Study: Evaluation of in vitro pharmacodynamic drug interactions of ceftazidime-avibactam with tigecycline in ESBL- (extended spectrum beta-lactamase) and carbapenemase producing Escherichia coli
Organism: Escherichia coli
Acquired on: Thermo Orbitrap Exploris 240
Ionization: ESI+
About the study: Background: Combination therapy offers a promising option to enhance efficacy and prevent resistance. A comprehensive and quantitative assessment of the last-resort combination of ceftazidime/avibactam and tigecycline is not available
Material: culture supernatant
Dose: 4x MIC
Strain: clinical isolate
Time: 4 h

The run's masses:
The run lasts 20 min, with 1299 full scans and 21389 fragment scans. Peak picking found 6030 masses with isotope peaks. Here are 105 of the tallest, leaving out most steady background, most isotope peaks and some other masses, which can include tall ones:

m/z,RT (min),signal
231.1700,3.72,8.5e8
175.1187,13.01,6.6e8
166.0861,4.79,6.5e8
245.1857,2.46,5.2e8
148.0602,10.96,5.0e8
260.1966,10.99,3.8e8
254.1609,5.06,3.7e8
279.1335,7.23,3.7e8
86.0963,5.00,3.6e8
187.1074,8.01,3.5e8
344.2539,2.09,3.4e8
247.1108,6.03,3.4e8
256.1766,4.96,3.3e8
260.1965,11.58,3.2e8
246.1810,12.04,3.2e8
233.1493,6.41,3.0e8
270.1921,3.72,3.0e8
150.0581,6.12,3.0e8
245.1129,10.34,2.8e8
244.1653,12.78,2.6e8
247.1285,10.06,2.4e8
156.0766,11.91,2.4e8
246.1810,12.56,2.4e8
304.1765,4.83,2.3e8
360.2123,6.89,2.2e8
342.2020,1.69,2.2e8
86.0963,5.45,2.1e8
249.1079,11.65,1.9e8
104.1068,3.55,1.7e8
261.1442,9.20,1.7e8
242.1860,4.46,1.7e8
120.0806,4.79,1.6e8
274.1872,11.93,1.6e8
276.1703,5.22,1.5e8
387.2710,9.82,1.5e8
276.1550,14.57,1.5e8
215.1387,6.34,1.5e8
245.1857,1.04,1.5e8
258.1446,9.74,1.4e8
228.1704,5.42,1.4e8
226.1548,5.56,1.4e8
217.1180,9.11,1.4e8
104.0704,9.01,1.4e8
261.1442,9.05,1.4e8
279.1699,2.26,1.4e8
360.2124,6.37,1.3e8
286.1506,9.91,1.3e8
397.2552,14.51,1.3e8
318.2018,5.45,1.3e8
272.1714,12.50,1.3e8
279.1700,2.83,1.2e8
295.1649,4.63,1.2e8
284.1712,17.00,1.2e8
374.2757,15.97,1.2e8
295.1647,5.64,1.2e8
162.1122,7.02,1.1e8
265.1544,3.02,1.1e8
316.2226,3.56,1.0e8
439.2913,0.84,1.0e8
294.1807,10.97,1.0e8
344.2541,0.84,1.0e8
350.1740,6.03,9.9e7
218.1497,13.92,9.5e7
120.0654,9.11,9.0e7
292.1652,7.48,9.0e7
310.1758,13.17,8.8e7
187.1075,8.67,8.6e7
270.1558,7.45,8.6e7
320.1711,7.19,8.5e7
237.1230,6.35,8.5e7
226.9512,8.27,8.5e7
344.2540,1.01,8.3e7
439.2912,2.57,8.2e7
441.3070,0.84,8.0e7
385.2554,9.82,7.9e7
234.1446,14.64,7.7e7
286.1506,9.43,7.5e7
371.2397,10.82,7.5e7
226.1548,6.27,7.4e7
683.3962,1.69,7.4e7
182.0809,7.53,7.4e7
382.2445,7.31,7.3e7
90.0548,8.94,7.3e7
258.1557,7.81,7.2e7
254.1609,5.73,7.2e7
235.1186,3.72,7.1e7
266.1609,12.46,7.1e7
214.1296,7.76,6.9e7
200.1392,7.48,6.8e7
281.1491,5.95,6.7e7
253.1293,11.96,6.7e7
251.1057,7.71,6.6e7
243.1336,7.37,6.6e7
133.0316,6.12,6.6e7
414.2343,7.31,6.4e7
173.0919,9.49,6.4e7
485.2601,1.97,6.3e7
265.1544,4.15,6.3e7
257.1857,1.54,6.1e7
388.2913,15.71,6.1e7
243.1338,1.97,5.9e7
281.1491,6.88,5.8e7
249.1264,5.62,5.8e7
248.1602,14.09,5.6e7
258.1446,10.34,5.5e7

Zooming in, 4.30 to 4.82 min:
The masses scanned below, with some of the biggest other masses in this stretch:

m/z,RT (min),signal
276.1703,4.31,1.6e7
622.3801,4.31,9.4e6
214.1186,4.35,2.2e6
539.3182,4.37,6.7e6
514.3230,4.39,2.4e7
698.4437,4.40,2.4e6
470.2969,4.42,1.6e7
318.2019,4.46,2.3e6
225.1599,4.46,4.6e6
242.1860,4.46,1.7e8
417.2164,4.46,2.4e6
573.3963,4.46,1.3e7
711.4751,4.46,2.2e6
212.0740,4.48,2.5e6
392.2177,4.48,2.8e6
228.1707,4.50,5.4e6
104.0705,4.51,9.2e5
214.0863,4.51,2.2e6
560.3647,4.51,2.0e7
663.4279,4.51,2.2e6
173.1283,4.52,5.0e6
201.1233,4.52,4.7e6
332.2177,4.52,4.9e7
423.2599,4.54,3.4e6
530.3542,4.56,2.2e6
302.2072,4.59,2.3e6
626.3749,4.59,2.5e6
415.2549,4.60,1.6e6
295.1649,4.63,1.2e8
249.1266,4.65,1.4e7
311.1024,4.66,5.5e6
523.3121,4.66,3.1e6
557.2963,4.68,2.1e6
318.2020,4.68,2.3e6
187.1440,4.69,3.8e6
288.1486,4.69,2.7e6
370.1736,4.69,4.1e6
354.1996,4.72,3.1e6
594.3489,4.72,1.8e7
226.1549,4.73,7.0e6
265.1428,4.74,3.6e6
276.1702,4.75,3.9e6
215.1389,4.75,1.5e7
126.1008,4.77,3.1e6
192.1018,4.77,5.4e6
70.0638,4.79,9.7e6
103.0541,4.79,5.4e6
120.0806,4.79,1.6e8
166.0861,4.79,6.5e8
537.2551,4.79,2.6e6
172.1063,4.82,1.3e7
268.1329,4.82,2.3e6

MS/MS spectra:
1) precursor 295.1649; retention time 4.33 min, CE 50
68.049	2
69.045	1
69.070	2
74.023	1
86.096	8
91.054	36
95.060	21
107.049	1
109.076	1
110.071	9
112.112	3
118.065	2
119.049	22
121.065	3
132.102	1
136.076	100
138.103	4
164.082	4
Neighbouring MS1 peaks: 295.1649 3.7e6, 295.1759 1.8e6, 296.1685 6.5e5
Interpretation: Level 3: C15H22N2O4 | [M+H]+ | H-Tyr-Ile-OH or isomer | CCC(C)C(NC(=O)C(N)Cc1ccc(O)cc1)C(=O)O Alternative with the same formula: H-Tyr-Leu-OH (CC(C)CC(NC(=O)C(N)Cc1ccc(O)cc1)C(=O)O). Compound class: Organic acids and derivatives > Carboxylic acids and derivatives.
Peak formulas, by exact mass: 86.096 C5H12N+; 91.054 C7H7+; 119.049 C8H7O+ loss of C7H16N2O3; 121.065 C8H9O+ loss of C7H14N2O3; 132.102 C6H14NO2+ loss of C9H9NO2; 136.076 C8H10NO+ loss of C7H13NO3

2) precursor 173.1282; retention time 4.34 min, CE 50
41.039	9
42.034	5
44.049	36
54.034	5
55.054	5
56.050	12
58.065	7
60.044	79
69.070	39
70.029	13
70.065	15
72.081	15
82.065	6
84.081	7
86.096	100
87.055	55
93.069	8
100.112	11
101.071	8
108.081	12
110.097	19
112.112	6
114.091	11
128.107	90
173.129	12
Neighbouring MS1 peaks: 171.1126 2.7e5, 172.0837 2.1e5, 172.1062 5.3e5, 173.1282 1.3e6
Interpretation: Ion formula C8H17N2O2+; adduct and structure open. Estimated probability 0.95.
Peak formulas, by exact mass: 41.039 C3H5+ loss of C5H12N2O2; 42.034 C2H4N+ loss of C6H13NO2; 44.049 C2H6N+ loss of C6H11NO2; 54.034 C3H4N+ loss of C5H13NO2; 55.054 C4H7+ loss of C4H10N2O2; 56.050 C3H6N+ loss of C5H11NO2; 58.065 C3H8N+ loss of C5H9NO2; 60.044 C2H6NO+ loss of C6H11NO; 69.070 C5H9+ loss of C3H8N2O2; 70.029 C3H4NO+ loss of C5H13NO; 70.065 C4H8N+ loss of C4H9NO2; 72.081 C4H10N+ loss of C4H7NO2; 82.065 C5H8N+ loss of C3H9NO2; 84.081 C5H10N+ loss of C3H7NO2; 86.096 C5H12N+ loss of C3H5NO2; 87.055 C3H7N2O+ loss of C5H10O; 93.069 C7H9+; 100.112 C6H14N+ loss of C2H3NO2; 101.071 C4H9N2O+ loss of C4H8O; 108.081 C7H10N+; 110.097 C7H12N+ loss of CH5NO2; 112.112 C7H14N+ loss of CH3NO2; 114.091 C6H12NO+ loss of C2H5NO; 128.107 C7H14NO+ loss of CH3NO; 173.129 C8H17N2O2+ precursor

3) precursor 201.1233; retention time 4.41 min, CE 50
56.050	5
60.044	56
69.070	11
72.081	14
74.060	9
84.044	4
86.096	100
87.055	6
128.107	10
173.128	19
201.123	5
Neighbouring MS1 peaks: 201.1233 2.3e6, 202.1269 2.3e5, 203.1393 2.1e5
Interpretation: Ion formula C9H17N2O3+; adduct and structure open. Estimated probability 1.00.
Possible structures for C9H16N2O3 [M+H]+ (probability): Cyclo-(Ile-Ser), CCC(C)C1NC(=O)C(CO)NC1=O: 0.15; CC(C)CC1N=C(O)C(CO)N=C1O: 0.14; none of these: 0.71
Peak formulas, by exact mass: 56.050 C3H6N+ loss of C6H11NO3; 60.044 C2H6NO+ loss of C7H11NO2; 69.070 C5H9+ loss of C4H8N2O3; 72.081 C4H10N+ loss of C5H7NO3; 74.060 C3H8NO+ loss of C6H9NO2; 84.044 C4H6NO+ loss of C5H11NO2; 86.096 C5H12N+ loss of C4H5NO3; 87.055 C3H7N2O+ loss of C6H10O2; 128.107 C7H14NO+ loss of C2H3NO2; 173.128 C8H17N2O2+ loss of CO; 201.123 C9H17N2O3+ precursor

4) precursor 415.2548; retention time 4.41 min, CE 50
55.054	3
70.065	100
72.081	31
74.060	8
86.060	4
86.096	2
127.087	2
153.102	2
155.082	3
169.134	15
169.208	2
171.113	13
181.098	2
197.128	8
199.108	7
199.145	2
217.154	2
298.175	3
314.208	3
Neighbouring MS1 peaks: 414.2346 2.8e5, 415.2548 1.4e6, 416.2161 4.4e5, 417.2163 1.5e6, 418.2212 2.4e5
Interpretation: Ion C19H35N4O6+, likely [M+H]+ of C19H34N4O6; structure open. Estimated probability 1.00. Likely class: Polypeptides.
Possible structures for C19H34N4O6 [M+H]+ (probability): CC(C)C(NC(=O)C(NC(=O)C1CCCN1C(=O)C(N)C(C)O)C(C)C)C(=O)O (in silico): 0.21; none of these: 0.79
Peak formulas, by exact mass: 70.065 C4H8N+; 72.081 C4H10N+; 74.060 C3H8NO+; 86.060 C4H8NO+; 169.134 C9H17N2O+; 171.113 C8H15N2O2+; 197.128 C10H17N2O2+; 199.108 C9H15N2O3+

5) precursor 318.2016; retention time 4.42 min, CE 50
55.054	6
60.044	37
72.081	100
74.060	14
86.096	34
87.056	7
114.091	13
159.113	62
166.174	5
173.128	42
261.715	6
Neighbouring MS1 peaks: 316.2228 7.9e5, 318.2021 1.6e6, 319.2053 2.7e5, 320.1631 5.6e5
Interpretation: Ion C14H28N3O5+, likely [M+H]+ of C14H27N3O5; structure open. Estimated probability 1.00. Likely class: Carboxylic acids and derivatives.
Possible structures for C14H27N3O5 [M+H]+ (probability): Ser-Val-Leu, CC(C)CC(NC(=O)C(NC(=O)C(N)CO)C(C)C)C(=O)O: 0.12; Ser-Leu-Val, CC(C)CC(NC(=O)C(N)CO)C(=O)NC(C(=O)O)C(C)C: 0.06; Ser-Val-Ile, CCC(C)C(NC(=O)C(NC(=O)C(N)CO)C(C)C)C(=O)O: 0.04; none of these: 0.78
Peak formulas, by exact mass: 55.054 C4H7+; 60.044 C2H6NO+; 72.081 C4H10N+; 74.060 C3H8NO+; 86.096 C5H12N+; 87.056 C3H7N2O+; 114.091 C6H12NO+; 159.113 C7H15N2O2+ loss of C7H13NO3; 173.128 C8H17N2O2+ loss of C6H11NO3

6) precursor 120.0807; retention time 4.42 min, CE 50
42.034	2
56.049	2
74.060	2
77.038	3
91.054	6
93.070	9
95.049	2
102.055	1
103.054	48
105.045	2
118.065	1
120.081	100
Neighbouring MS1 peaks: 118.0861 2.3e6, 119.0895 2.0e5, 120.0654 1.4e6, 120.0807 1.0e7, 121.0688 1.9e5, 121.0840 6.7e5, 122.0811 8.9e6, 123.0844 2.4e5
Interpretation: Ion formula C8H10N+; adduct and structure open. Estimated probability 1.00.
Peak formulas, by exact mass: 56.049 C3H6N+ loss of C5H4; 77.038 C6H5+ loss of C2H5N; 91.054 C7H7+ loss of CH3N; 93.070 C7H9+ loss of HCN; 103.054 C8H7+ loss of NH3; 120.081 C8H10N+ precursor

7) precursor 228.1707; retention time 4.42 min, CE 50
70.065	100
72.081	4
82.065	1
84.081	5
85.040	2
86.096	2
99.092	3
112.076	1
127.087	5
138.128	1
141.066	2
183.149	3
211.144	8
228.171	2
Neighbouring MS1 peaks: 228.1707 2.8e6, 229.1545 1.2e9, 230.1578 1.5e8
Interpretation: Ion formula C11H22N3O2+; adduct and structure open. Estimated probability 0.99.
Possible structures for C11H21N3O2 [M+H]+ (probability): CC(C)CC1NC(=O)C(CCCN)NC1=O (in silico): 0.07; 3-(4-aminobutyl)-6-propan-2-ylpiperazine-2,5-dione, CC(C)C1NC(=O)C(CCCCN)NC1=O (in silico): 0.04; none of these: 0.89
Peak formulas, by exact mass: 70.065 C4H8N+ loss of C7H14N2O2; 72.081 C4H10N+ loss of C7H12N2O2; 84.081 C5H10N+ loss of C6H12N2O2; 127.087 C6H11N2O+ loss of C5H11NO; 211.144 C11H19N2O2+ loss of NH3; 228.171 C11H22N3O2+ precursor

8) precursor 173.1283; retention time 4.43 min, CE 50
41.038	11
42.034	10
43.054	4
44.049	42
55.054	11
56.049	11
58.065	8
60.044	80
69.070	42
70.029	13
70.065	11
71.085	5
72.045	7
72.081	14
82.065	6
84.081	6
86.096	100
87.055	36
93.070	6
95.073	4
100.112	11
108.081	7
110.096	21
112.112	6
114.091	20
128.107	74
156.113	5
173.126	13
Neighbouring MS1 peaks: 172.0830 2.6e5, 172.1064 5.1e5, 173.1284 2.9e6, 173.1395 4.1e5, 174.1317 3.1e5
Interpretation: Ion formula C8H17N2O2+; adduct and structure open. Estimated probability 0.95.
Peak formulas, by exact mass: 41.038 C3H5+ loss of C5H12N2O2; 42.034 C2H4N+ loss of C6H13NO2; 43.054 C3H7+ loss of C5H10N2O2; 44.049 C2H6N+ loss of C6H11NO2; 55.054 C4H7+ loss of C4H10N2O2; 56.049 C3H6N+ loss of C5H11NO2; 58.065 C3H8N+ loss of C5H9NO2; 60.044 C2H6NO+ loss of C6H11NO; 69.070 C5H9+ loss of C3H8N2O2; 70.029 C3H4NO+ loss of C5H13NO; 70.065 C4H8N+ loss of C4H9NO2; 71.085 C5H11+ loss of C3H6N2O2; 72.045 C3H6NO+ loss of C5H11NO; 72.081 C4H10N+ loss of C4H7NO2; 82.065 C5H8N+ loss of C3H9NO2; 84.081 C5H10N+ loss of C3H7NO2; 86.096 C5H12N+ loss of C3H5NO2; 87.055 C3H7N2O+ loss of C5H10O; 93.070 C7H9+; 100.112 C6H14N+ loss of C2H3NO2; 108.081 C7H10N+; 110.096 C7H12N+ loss of CH5NO2; 112.112 C7H14N+ loss of CH3NO2; 114.091 C6H12NO+ loss of C2H5NO; 128.107 C7H14NO+ loss of CH3NO; 173.126 C8H17N2O2+ precursor

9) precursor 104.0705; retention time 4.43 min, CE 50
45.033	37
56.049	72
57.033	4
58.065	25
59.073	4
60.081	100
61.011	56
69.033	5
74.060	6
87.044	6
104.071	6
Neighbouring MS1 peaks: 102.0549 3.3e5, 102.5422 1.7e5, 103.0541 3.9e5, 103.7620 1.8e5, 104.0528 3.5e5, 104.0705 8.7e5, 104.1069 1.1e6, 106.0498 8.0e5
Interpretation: Ion C4H10NO2+, likely [M+H]+ of C4H9NO2; structure open. Estimated probability 0.98.
Peak formulas, by exact mass: 45.033 C2H5O+ loss of C2H5NO; 56.049 C3H6N+ loss of CH4O2; 57.033 C3H5O+ loss of CH5NO; 58.065 C3H8N+ loss of CH2O2; 60.081 C3H10N+ loss of CO2; 69.033 C4H5O+ loss of H2O + NH3; 74.060 C3H8NO+ loss of CH2O; 87.044 C4H7O2+ loss of NH3; 104.071 C4H10NO2+ precursor

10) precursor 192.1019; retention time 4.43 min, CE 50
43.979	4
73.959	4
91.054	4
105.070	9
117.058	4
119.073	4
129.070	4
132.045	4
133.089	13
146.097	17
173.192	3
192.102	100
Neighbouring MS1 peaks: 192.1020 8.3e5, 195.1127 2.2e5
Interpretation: Ion formula C11H14NO2+; adduct and structure open. Estimated probability 0.96.
Peak formulas, by exact mass: 91.054 C7H7+ loss of C4H7NO2; 105.070 C8H9+ loss of C3H5NO2; 117.058 C8H7N+•; 119.073 C8H9N+•; 129.070 C10H9+ loss of CH5NO2; 146.097 C10H12N+ loss of CH2O2; 192.102 C11H14NO2+ precursor

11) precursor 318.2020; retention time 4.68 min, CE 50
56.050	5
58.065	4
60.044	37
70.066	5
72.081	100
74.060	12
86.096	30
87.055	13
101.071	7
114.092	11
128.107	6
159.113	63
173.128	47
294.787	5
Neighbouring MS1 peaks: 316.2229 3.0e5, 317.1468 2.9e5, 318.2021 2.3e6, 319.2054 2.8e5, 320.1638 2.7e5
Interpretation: Ion C14H28N3O5+, likely [M+H]+ of C14H27N3O5; structure open. Estimated probability 1.00. Likely class: Carboxylic acids and derivatives.
Possible structures for C14H27N3O5 [M+H]+ (probability): Ser-Val-Leu, CC(C)CC(NC(=O)C(NC(=O)C(N)CO)C(C)C)C(=O)O: 0.12; Ser-Leu-Val, CC(C)CC(NC(=O)C(N)CO)C(=O)NC(C(=O)O)C(C)C: 0.06; Ser-Val-Ile, CCC(C)C(NC(=O)C(NC(=O)C(N)CO)C(C)C)C(=O)O: 0.04; none of these: 0.78
Peak formulas, by exact mass: 56.050 C3H6N+; 58.065 C3H8N+; 60.044 C2H6NO+; 70.066 C4H8N+; 72.081 C4H10N+; 74.060 C3H8NO+; 86.096 C5H12N+; 87.055 C3H7N2O+; 101.071 C4H9N2O+; 114.092 C6H12NO+; 128.107 C7H14NO+ loss of C7H14N2O4; 159.113 C7H15N2O2+ loss of C7H13NO3; 173.128 C8H17N2O2+ loss of C6H11NO3

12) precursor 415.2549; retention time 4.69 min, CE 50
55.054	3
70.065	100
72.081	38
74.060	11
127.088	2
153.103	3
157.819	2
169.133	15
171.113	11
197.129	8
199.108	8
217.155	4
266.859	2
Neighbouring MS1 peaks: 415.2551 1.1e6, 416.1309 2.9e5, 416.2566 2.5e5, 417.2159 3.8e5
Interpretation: Ion C19H35N4O6+, likely [M+H]+ of C19H34N4O6; structure open. Estimated probability 1.00. Likely class: Polypeptides.
Possible structures for C19H34N4O6 [M+H]+ (probability): CC(C)C(NC(=O)C(NC(=O)C1CCCN1C(=O)C(N)C(C)O)C(C)C)C(=O)O (in silico): 0.21; none of these: 0.79
Peak formulas, by exact mass: 70.065 C4H8N+; 72.081 C4H10N+; 74.060 C3H8NO+; 169.133 C9H17N2O+; 171.113 C8H15N2O2+; 197.129 C10H17N2O2+; 199.108 C9H15N2O3+

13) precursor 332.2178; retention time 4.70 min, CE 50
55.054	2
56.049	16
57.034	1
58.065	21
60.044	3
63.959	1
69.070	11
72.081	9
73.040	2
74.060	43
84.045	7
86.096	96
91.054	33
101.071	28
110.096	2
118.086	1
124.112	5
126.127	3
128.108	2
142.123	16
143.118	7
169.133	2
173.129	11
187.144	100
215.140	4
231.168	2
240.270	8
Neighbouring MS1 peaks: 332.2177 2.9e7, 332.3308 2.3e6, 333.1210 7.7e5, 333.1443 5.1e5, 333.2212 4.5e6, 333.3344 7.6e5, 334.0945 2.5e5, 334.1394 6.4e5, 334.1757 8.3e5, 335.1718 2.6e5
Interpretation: Ion C15H30N3O5+, likely [M+H]+ of C15H29N3O5; structure open. Estimated probability 0.95.
Possible structures for C15H29N3O5 [M+H]+ (probability): Ile-Thr-Val, CCC(C)C(N)C(=O)NC(C(=O)NC(C(=O)O)C(C)C)C(C)O: 0.50; Leu-Thr-Val, CC(C)CC(N)C(=O)NC(C(=O)NC(C(=O)O)C(C)C)C(C)O: 0.08; none of these: 0.42
Peak formulas, by exact mass: 56.049 C3H6N+; 58.065 C3H8N+; 69.070 C5H9+; 72.081 C4H10N+; 74.060 C3H8NO+; 84.045 C4H6NO+; 86.096 C5H12N+; 91.054 C7H7+; 101.071 C4H9N2O+; 124.112 C8H14N+; 142.123 C8H16NO+ loss of C7H14N2O4; 143.118 C7H15N2O+ loss of C8H15NO4; 173.129 C8H17N2O2+ loss of C7H13NO3; 187.144 C9H19N2O2+ loss of C6H11NO3

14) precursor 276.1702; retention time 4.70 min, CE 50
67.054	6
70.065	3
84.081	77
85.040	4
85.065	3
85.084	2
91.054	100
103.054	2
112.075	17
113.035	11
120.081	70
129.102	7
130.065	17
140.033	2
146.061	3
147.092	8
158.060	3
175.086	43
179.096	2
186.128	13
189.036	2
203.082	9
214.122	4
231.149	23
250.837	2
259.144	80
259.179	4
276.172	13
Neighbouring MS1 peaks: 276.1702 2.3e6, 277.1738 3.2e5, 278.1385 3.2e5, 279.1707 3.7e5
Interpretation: Ion C15H22N3O2+, likely [M+H]+ of C15H21N3O2; structure open. Estimated probability 0.97. Likely class: Carboxylic acids and derivatives.
Possible structures for C15H21N3O2 [M+H]+ (probability): 3-(4-aminobutyl)-6-benzylpiperazine-2,5-dione, NCCCCC1NC(=O)C(Cc2ccccc2)NC1=O: 0.17; CC(C)(N)CC1NC(=O)C(Cc2ccccc2)NC1=O (in silico): 0.05; none of these: 0.78
Peak formulas, by exact mass: 67.054 C5H7+; 84.081 C5H10N+ loss of C10H12N2O2; 91.054 C7H7+ loss of C8H15N3O2; 112.075 C6H10NO+ loss of C9H12N2O; 113.035 C4H5N2O2+ loss of C11H17N; 120.081 C8H10N+ loss of C7H12N2O2; 129.102 C6H13N2O+ loss of C9H9NO; 130.065 C9H8N+ loss of C6H14N2O2; 147.092 C9H11N2+ loss of C6H11NO2; 175.086 C10H11N2O+ loss of C5H11NO; 186.128 C13H16N+ loss of C2H6N2O2; 203.082 C11H11N2O2+ loss of C4H11N; 214.122 C14H16NO+ loss of CH6N2O; 231.149 C14H19N2O+ loss of CH3NO; 259.144 C15H19N2O2+ loss of NH3; 276.172 C15H22N3O2+ precursor

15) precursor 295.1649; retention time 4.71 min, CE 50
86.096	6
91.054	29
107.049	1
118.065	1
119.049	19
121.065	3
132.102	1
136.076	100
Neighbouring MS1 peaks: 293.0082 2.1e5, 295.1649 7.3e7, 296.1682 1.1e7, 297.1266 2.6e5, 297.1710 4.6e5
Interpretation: Ion formula C15H23N2O4+; adduct and structure open. Estimated probability 1.00. Likely class: Carboxylic acids and derivatives.
Peak formulas, by exact mass: 86.096 C5H12N+; 91.054 C7H7+; 119.049 C8H7O+ loss of C7H16N2O3; 136.076 C8H10NO+ loss of C7H13NO3

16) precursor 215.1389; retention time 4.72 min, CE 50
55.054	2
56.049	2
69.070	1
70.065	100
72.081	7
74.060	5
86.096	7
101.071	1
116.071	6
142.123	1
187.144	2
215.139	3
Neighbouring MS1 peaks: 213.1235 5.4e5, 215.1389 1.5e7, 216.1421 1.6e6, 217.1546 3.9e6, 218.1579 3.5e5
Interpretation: [M+H]+ of H-Pro-Val-OH (C10H18N2O3); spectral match. CC(C)C(NC(=O)C1CCCN1)C(=O)O. Compound class: Organic acids and derivatives / Carboxylic acids and derivatives.
Peak formulas, by exact mass: 55.054 C4H7+ loss of C6H12N2O3; 69.070 C5H9+ loss of C5H10N2O3; 70.065 C4H8N+ pyrrolinium (proline/pyrrolidine immonium); 72.081 C4H10N+ valine immonium; 74.060 C3H8NO+ loss of C7H11NO2; 86.096 C5H12N+ loss of C5H7NO3; 116.071 C5H10NO2+ from *NC(C(=O)O)C(C)C; 187.144 C9H19N2O2+ loss of CO; 215.139 C10H19N2O3+ precursor

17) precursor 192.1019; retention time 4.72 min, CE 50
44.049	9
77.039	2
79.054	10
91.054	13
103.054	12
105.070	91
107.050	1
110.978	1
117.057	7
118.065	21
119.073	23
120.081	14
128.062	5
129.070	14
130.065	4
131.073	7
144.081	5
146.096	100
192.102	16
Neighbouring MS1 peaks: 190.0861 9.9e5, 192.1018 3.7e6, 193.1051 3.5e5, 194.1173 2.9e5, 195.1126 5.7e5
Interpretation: Ion formula C11H14NO2+; adduct and structure open. Estimated probability 1.00.
Peak formulas, by exact mass: 44.049 C2H6N+ loss of C9H8O2; 79.054 C6H7+ loss of C5H7NO2; 91.054 C7H7+ loss of C4H7NO2; 103.054 C8H7+ loss of C3H7NO2; 105.070 C8H9+ loss of C3H5NO2; 118.065 C8H8N+ loss of C3H6O2; 119.073 C8H9N+•; 120.081 C8H10N+ loss of C3H4O2; 129.070 C10H9+ loss of CH5NO2; 144.081 C10H10N+ loss of CH4O2; 146.096 C10H12N+ loss of CH2O2; 192.102 C11H14NO2+ precursor

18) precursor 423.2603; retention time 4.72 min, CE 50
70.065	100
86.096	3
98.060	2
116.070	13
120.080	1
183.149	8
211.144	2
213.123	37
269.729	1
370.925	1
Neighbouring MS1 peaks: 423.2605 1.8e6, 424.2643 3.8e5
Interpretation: Ion C21H35N4O5+, likely [M+H]+ of C21H34N4O5; structure open. Estimated probability 0.99. Likely class: Polypeptides.
Possible structures for C21H34N4O5 [M+H]+ (probability): CC(C)CC(NC(=O)C1CCCN1)C(=O)N1CCCC1C(=O)N1CCCC1C(=O)O (in silico): 0.07; CCC(C)C(NC(=O)C1CCCN1)C(=O)N1CCCC1C(=O)N1CCCC1C(=O)O (in silico): 0.06; none of these: 0.87
Peak formulas, by exact mass: 70.065 C4H8N+; 116.070 C5H10NO2+; 183.149 C10H19N2O+; 213.123 C10H17N2O3+

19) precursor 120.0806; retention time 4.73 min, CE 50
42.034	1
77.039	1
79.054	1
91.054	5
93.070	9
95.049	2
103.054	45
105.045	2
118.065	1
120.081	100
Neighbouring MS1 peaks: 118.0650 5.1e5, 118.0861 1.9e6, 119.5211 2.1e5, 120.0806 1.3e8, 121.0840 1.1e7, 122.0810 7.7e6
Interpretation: Ion formula C8H10N+; adduct and structure open. May be an in-source fragment. Estimated probability 1.00.
Peak formulas, by exact mass: 91.054 C7H7+ loss of CH3N; 93.070 C7H9+ loss of HCN; 103.054 C8H7+ loss of NH3; 120.081 C8H10N+ precursor

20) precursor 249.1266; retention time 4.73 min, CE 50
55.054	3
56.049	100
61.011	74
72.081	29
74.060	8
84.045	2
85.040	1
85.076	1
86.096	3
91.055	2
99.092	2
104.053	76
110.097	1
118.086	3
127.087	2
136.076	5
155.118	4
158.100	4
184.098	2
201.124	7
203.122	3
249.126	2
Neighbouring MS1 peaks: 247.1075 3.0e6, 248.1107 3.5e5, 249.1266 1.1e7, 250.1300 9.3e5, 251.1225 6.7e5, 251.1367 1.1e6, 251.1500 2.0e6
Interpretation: [M+H]+ of C10H20N2O3S. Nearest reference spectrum met-val, CSCCC(N)C(=O)NC(C(=O)O)C(C)C; the fit is partial, so an isomer is as likely. (Organic acids and derivatives > Carboxylic acids and derivatives).
Peak formulas, by exact mass: 55.054 C4H7+ loss of C6H14N2O3S; 56.049 C3H6N+ loss of C7H15NO3S; 61.011 C2H5S+ loss of C8H16N2O3; 72.081 C4H10N+ loss of C6H11NO3S; 74.060 C3H8NO+ loss of C7H13NO2S; 84.045 C4H6NO+ loss of C6H15NO2S; 86.096 C5H12N+ loss of C5H9NO3S; 104.053 C4H10NS+ loss of C6H11NO3; 118.086 C5H12NO2+ loss of C5H9NOS; 127.087 C6H11N2O+ loss of C4H10O2S; 136.076 C8H10NO+; 155.118 C8H15N2O+ loss of C2H6O2S; 158.100 C8H16NS+ loss of C2H5NO3; 201.124 C9H17N2O3+ loss of CH4S; 203.122 C9H19N2OS+ loss of CH2O2; 249.126 C10H21N2O3S+ precursor

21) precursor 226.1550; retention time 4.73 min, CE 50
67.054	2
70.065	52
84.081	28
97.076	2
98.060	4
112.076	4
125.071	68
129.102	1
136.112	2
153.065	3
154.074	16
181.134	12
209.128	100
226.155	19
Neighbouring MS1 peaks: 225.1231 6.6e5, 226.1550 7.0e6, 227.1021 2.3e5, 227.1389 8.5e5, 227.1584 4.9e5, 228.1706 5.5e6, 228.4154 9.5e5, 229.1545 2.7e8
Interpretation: Ion formula C11H20N3O2+; adduct and structure open. Estimated probability 0.99. Likely class: Carboxylic acids and derivatives.
Peak formulas, by exact mass: 70.065 C4H8N+ loss of C7H12N2O2; 84.081 C5H10N+ loss of C6H10N2O2; 112.076 C6H10NO+ loss of C5H10N2O; 125.071 C6H9N2O+ loss of C5H11NO; 154.074 C7H10N2O2+•; 181.134 C10H17N2O+ loss of CH3NO; 209.128 C11H17N2O2+ loss of NH3; 226.155 C11H20N3O2+ precursor

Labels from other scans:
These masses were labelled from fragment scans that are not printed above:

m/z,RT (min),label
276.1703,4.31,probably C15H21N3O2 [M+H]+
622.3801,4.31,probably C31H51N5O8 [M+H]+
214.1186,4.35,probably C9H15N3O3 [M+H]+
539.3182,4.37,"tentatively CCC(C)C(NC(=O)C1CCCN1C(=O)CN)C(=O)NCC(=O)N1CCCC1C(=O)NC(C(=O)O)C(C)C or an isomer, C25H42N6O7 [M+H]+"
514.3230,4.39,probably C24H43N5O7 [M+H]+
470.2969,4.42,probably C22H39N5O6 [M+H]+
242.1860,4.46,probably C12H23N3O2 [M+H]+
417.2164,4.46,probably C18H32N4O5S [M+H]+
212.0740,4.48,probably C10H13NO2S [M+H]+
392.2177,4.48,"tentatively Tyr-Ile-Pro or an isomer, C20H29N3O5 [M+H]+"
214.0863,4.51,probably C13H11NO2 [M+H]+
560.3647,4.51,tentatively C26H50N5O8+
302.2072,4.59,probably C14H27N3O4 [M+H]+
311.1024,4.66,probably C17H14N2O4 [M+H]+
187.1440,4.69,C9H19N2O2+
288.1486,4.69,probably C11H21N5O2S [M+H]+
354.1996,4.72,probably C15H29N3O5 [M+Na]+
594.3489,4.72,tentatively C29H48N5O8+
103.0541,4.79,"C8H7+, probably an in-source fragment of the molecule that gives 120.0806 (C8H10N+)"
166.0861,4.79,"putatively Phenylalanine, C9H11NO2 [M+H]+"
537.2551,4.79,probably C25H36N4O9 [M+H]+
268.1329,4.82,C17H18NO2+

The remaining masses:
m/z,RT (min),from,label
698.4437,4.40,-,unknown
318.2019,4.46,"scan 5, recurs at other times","probably C14H27N3O5 [M+H]+ (perhaps background, or a peak's tail)"
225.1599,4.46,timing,probably [M+H-NH3]+ of the molecule that gives 242.1860 (C12H23N3O2)
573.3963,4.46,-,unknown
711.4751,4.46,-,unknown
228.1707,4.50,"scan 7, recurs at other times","C11H22N3O2+ (perhaps background, or a peak's tail)"
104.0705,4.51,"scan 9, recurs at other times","probably C4H9NO2 [M+H]+ (perhaps background, or a peak's tail)"
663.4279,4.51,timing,probably [2M+H]+ of the molecule that gives 332.2177 (C15H29N3O5)
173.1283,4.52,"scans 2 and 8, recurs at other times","C8H17N2O2+ (perhaps background, or a peak's tail)"
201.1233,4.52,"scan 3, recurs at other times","C9H17N2O3+ (perhaps background, or a peak's tail)"
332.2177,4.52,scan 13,probably C15H29N3O5 [M+H]+
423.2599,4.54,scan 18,probably C21H34N4O5 [M+H]+
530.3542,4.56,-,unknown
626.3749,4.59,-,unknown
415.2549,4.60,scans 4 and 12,probably C19H34N4O6 [M+H]+
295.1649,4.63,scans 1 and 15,"tentatively H-Tyr-Ile-OH or an isomer, C15H22N2O4 [M+H]+"
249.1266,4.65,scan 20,"tentatively met-val or an isomer, C10H20N2O3S [M+H]+"
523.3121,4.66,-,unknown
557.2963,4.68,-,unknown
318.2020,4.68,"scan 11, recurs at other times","probably C14H27N3O5 [M+H]+ (perhaps background, or a peak's tail)"
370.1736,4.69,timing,probably [M+K]+ of the molecule that gives 354.1996 (C15H29N3O5)
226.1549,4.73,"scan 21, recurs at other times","C11H20N3O2+ (perhaps background, or a peak's tail)"
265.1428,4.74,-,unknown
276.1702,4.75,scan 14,probably C15H21N3O2 [M+H]+
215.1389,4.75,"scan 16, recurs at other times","putatively H-Pro-Val-OH, C10H18N2O3 [M+H]+ (perhaps background, or a peak's tail)"
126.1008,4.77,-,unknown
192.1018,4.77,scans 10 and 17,C11H14NO2+
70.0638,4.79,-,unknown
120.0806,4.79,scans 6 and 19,C8H10N+
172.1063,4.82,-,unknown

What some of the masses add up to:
- At 4.46 min, 2 masses probably come from one molecule, C12H23N3O2: 242.1860 [M+H]+ and 225.1599 [M+H-NH3]+.
- At 4.52 min, 2 masses probably come from one molecule, C15H29N3O5: 332.2177 [M+H]+ and 663.4279 [2M+H]+.
- At 4.72 min, 2 masses probably come from one molecule, C15H29N3O5: 354.1996 [M+Na]+ and 370.1736 [M+K]+.